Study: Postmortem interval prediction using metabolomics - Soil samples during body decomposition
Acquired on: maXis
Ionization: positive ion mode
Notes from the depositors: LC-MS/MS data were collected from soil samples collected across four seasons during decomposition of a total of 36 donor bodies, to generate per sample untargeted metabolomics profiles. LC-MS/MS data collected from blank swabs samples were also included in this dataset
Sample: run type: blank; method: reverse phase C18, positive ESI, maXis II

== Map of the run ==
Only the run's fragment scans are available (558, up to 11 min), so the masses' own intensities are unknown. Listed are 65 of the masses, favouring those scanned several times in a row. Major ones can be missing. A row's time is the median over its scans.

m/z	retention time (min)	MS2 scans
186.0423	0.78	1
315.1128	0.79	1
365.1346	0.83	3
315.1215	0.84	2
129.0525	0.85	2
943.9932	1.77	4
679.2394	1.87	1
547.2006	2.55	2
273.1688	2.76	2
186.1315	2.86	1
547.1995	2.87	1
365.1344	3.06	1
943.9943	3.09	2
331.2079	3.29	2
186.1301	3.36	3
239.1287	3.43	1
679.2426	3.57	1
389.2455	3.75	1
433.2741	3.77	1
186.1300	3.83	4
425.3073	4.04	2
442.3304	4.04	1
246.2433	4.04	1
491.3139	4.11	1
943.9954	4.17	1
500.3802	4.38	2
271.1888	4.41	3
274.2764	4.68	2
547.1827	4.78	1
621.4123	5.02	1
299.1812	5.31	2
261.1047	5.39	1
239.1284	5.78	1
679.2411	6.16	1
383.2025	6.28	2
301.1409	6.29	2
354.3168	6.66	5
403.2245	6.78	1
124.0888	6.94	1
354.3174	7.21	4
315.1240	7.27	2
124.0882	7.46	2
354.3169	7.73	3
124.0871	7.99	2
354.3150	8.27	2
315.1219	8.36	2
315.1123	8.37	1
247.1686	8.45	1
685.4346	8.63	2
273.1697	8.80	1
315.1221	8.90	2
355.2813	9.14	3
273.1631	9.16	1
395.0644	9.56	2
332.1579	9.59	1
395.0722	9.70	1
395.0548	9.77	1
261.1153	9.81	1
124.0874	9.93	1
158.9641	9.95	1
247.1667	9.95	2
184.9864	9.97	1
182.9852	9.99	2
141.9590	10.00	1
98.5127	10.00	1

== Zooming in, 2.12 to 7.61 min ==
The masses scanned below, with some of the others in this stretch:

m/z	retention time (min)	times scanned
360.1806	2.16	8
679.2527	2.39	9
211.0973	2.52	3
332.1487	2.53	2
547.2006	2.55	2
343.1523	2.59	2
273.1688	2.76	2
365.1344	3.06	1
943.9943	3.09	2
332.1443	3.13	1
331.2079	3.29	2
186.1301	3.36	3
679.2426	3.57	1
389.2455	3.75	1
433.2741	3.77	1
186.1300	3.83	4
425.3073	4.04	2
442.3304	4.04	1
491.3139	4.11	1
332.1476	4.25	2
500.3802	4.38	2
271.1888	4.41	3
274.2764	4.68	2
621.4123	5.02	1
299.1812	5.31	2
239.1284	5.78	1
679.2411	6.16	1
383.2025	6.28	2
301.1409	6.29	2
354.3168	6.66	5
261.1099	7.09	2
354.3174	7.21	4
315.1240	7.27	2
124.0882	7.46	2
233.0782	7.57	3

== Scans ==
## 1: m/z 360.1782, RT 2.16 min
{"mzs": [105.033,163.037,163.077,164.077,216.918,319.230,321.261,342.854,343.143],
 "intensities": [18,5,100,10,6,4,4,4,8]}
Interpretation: Tentatively Di(propylene glycol) dibenzoate, CC(COCC(C)OC(=O)c1ccccc1)OC(=O)c1ccccc1 or a related isomer (C20H22O5, [M+NH4]+). Likely class: Benzene and substituted derivatives. A better scan would help confirm this.
Peaks: 163.077: C10H11O2+; 105.033: C7H5O+
Candidates for C20H22O5 [M+NH4]+, with the chance of each: Di(propylene glycol) dibenzoate, CC(COCC(C)OC(=O)c1ccccc1)OC(=O)c1ccccc1 (42%); 2-(2-benzoyloxypropoxy)propyl benzoate, CC(COC(=O)c1ccccc1)OCC(C)OC(=O)c1ccccc1 (14%); 2-(1-benzoyloxypropan-2-yloxy)propyl benzoate, CC(COC(=O)c1ccccc1)OC(C)COC(=O)c1ccccc1 (9%); 3-(3-benzoyloxypropoxy)propyl benzoate, O=C(OCCCOCCCOC(=O)c1ccccc1)c1ccccc1 (7%); something else (28%)

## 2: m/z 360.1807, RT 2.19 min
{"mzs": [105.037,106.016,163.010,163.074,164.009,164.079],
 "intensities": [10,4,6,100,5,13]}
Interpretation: [M+NH4]+ of C20H22O5; probably Di(propylene glycol) dibenzoate, CC(COCC(C)OC(=O)c1ccccc1)OC(=O)c1ccccc1 or a near isomer. Likely class: Benzene and substituted derivatives. A better scan would help confirm this.
Peaks: 163.074: C10H11O2+
Candidates for C20H22O5 [M+NH4]+, with the chance of each: Di(propylene glycol) dibenzoate, CC(COCC(C)OC(=O)c1ccccc1)OC(=O)c1ccccc1 (46%); 2-(2-benzoyloxypropoxy)propyl benzoate, CC(COC(=O)c1ccccc1)OCC(C)OC(=O)c1ccccc1 (19%); 2-(1-benzoyloxypropan-2-yloxy)propyl benzoate, CC(COC(=O)c1ccccc1)OC(C)COC(=O)c1ccccc1 (9%); 3-(3-benzoyloxypropoxy)propyl benzoate, O=C(OCCCOCCCOC(=O)c1ccccc1)c1ccccc1 (8%); something else (18%)

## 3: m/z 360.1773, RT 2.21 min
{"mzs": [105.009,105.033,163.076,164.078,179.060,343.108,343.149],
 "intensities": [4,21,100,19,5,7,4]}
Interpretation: Tentatively Di(propylene glycol) dibenzoate, CC(COCC(C)OC(=O)c1ccccc1)OC(=O)c1ccccc1 or a related isomer (C20H22O5, [M+NH4]+). A better scan would help confirm this.
Peaks: 163.076: C10H11O2+; 105.033: C7H5O+
Candidates for C20H22O5 [M+NH4]+, with the chance of each: Di(propylene glycol) dibenzoate, CC(COCC(C)OC(=O)c1ccccc1)OC(=O)c1ccccc1 (26%); 2-(2-benzoyloxypropoxy)propyl benzoate, CC(COC(=O)c1ccccc1)OCC(C)OC(=O)c1ccccc1 (9%); 2-(1-benzoyloxypropan-2-yloxy)propyl benzoate, CC(COC(=O)c1ccccc1)OC(C)COC(=O)c1ccccc1 (8%); 3-(3-benzoyloxypropoxy)propyl benzoate, O=C(OCCCOCCCOC(=O)c1ccccc1)c1ccccc1 (6%); something else (51%)

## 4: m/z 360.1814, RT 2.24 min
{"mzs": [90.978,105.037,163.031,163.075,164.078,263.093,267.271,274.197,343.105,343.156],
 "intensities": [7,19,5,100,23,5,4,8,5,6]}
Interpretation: [M+NH4]+ of C20H22O5; probably Di(propylene glycol) dibenzoate, CC(COCC(C)OC(=O)c1ccccc1)OC(=O)c1ccccc1 or a near isomer. Likely class: Benzene and substituted derivatives. A better scan would help confirm this.
Peaks: 343.156: C20H23O5+ (loss of NH3); 163.075: C10H11O2+
Candidates for C20H22O5 [M+NH4]+, with the chance of each: Di(propylene glycol) dibenzoate, CC(COCC(C)OC(=O)c1ccccc1)OC(=O)c1ccccc1 (46%); 2-(2-benzoyloxypropoxy)propyl benzoate, CC(COC(=O)c1ccccc1)OCC(C)OC(=O)c1ccccc1 (19%); 2-(1-benzoyloxypropan-2-yloxy)propyl benzoate, CC(COC(=O)c1ccccc1)OC(C)COC(=O)c1ccccc1 (9%); 3-(3-benzoyloxypropoxy)propyl benzoate, O=C(OCCCOCCCOC(=O)c1ccccc1)c1ccccc1 (8%); something else (18%)

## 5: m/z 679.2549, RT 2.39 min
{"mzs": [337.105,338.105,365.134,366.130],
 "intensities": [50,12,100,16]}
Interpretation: Formula candidates: C33H43O15+, score 0.39.

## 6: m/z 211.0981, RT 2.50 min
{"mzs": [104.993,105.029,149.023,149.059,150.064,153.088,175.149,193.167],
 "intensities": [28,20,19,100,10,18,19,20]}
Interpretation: Likely 2-(2-Hydroxyethoxy)ethyl benzoate, O=C(OCCOCCO)c1ccccc1 (C11H14O4, [M+H]+). Likely class: Benzene and substituted derivatives. A better scan would help confirm this.
Peaks: 149.059: C9H9O2+ (loss of C2H6O2); 149.023: C8H5O3+
Candidates for C11H14O4 [M+H]+, with the chance of each: 2-(2-Hydroxyethoxy)ethyl benzoate, O=C(OCCOCCO)c1ccccc1 (71%); something else (29%)

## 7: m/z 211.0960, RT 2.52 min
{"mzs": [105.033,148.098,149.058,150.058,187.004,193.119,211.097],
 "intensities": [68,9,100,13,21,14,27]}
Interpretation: Likely 2-(2-Hydroxyethoxy)ethyl benzoate, O=C(OCCOCCO)c1ccccc1 (C11H14O4, [M+H]+). Likely class: Benzene and substituted derivatives.
Peaks: 211.097: precursor; 149.058: C9H9O2+ (loss of C2H6O2); 105.033: C7H5O+ benzoyl
Candidates for C11H14O4 [M+H]+, with the chance of each: 2-(2-Hydroxyethoxy)ethyl benzoate, O=C(OCCOCCO)c1ccccc1 (74%); something else (26%)

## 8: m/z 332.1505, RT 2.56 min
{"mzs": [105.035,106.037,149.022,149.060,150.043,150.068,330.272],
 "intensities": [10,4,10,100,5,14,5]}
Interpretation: Diethylene glycol dibenzoate, O=C(OCCOCCOC(=O)c1ccccc1)c1ccccc1; C18H18O5, [M+NH4]+. No standard was run. Likely class: Benzene and substituted derivatives.
Peaks: 149.060: C9H9O2+; 149.022: C8H5O3+; 105.035: C7H5O+ benzoyl
Candidates for C18H18O5 [M+NH4]+, with the chance of each: Diethylene glycol dibenzoate, O=C(OCCOCCOC(=O)c1ccccc1)c1ccccc1 (95%); something else (5%)

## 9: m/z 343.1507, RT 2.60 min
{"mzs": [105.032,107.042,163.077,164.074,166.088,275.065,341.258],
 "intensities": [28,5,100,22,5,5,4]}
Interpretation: [M+H]+ of C20H22O5; best candidate, uncertain: Di(propylene glycol) dibenzoate, CC(COCC(C)OC(=O)c1ccccc1)OC(=O)c1ccccc1. A better scan would help confirm this.
Peaks: 163.077: C10H11O2+; 105.032: C7H5O+
Candidates for C20H22O5 [M+H]+, with the chance of each: Di(propylene glycol) dibenzoate, CC(COCC(C)OC(=O)c1ccccc1)OC(=O)c1ccccc1 (56%); 2-(2-benzoyloxypropoxy)propyl benzoate, CC(COC(=O)c1ccccc1)OCC(C)OC(=O)c1ccccc1 (4%); something else (40%)

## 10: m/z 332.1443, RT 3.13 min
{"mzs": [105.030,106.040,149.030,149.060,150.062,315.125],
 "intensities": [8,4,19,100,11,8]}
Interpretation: Diethylene glycol dibenzoate, O=C(OCCOCCOC(=O)c1ccccc1)c1ccccc1; C18H18O5, [M+NH4]+. No standard was run. Likely class: Benzene and substituted derivatives.
Peaks: 315.125: C18H19O5+ (loss of NH3); 149.060: C9H9O2+
Candidates for C18H18O5 [M+NH4]+, with the chance of each: Diethylene glycol dibenzoate, O=C(OCCOCCOC(=O)c1ccccc1)c1ccccc1 (94%); something else (6%)

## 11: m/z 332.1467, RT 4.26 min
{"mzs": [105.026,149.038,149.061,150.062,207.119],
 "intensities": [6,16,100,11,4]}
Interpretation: Ion formula C18H22NO5+; adduct and structure open.
Peaks: 207.119: C16H15+; 149.061: C9H9O2+

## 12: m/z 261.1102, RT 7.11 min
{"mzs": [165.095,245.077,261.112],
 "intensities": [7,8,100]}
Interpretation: Ion C13H18NaO4+, likely [M+Na]+ of C13H18O4; structure open. Likely class: Benzene and substituted derivatives. This ion alone may not settle the call.
Peaks: 261.112: precursor; 245.077: C12H14NaO4+ (loss of CH4)

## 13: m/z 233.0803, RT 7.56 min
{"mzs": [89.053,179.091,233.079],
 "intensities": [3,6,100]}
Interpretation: Ion formula C11H14NaO4+; adduct and structure open. This ion alone may not settle the call.

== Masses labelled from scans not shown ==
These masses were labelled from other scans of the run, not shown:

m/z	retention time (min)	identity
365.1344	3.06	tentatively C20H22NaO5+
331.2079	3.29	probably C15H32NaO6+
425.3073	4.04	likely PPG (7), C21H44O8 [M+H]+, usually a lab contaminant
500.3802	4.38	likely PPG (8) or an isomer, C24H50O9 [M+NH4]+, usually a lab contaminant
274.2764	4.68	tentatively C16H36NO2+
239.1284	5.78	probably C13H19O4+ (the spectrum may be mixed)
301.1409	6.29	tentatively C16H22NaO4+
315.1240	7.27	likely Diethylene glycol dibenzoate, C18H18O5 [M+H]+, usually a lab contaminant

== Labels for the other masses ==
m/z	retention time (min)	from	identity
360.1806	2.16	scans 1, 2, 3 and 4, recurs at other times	likely Di(propylene glycol) dibenzoate or an isomer, C20H22O5 [M+NH4]+, usually a lab contaminant (perhaps background, or a peak's tail)
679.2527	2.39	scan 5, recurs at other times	unlabelled (perhaps background, or a peak's tail)
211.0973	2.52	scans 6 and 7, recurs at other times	likely 2-(2-Hydroxyethoxy)ethyl benzoate, C11H14O4 [M+H]+, usually a lab contaminant (perhaps background, or a peak's tail)
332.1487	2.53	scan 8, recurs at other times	Diethylene glycol dibenzoate, C18H18O5 [M+NH4]+, usually a lab contaminant (perhaps background, or a peak's tail)
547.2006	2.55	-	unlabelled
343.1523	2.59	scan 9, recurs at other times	tentatively Di(propylene glycol) dibenzoate, C20H22O5 [M+H]+, usually a lab contaminant (perhaps background, or a peak's tail)
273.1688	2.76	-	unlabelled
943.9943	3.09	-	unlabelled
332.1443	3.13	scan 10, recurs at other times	Diethylene glycol dibenzoate, C18H18O5 [M+NH4]+, usually a lab contaminant (perhaps background, or a peak's tail)
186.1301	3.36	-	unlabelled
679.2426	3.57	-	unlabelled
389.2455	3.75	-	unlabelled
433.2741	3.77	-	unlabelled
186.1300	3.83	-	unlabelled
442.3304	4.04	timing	probably [M+NH4]+ of the molecule that gives 425.3073 (likely PPG (7)), usually a lab contaminant
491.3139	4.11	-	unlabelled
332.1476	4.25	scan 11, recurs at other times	C18H22NO5+ (perhaps background, or a peak's tail)
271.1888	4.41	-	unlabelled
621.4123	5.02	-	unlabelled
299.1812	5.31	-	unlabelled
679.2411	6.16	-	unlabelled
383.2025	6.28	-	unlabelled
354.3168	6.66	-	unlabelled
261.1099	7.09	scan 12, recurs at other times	probably C13H18O4 [M+Na]+ (perhaps background, or a peak's tail)
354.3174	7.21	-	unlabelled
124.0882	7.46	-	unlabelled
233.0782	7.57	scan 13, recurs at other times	probably C11H14NaO4+ (perhaps background, or a peak's tail)

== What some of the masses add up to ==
- At 4.04 min, 2 masses probably come from one molecule, likely PPG (7) (C21H44O8), usually a lab contaminant: 425.3073 [M+H]+ and 442.3304 [M+NH4]+.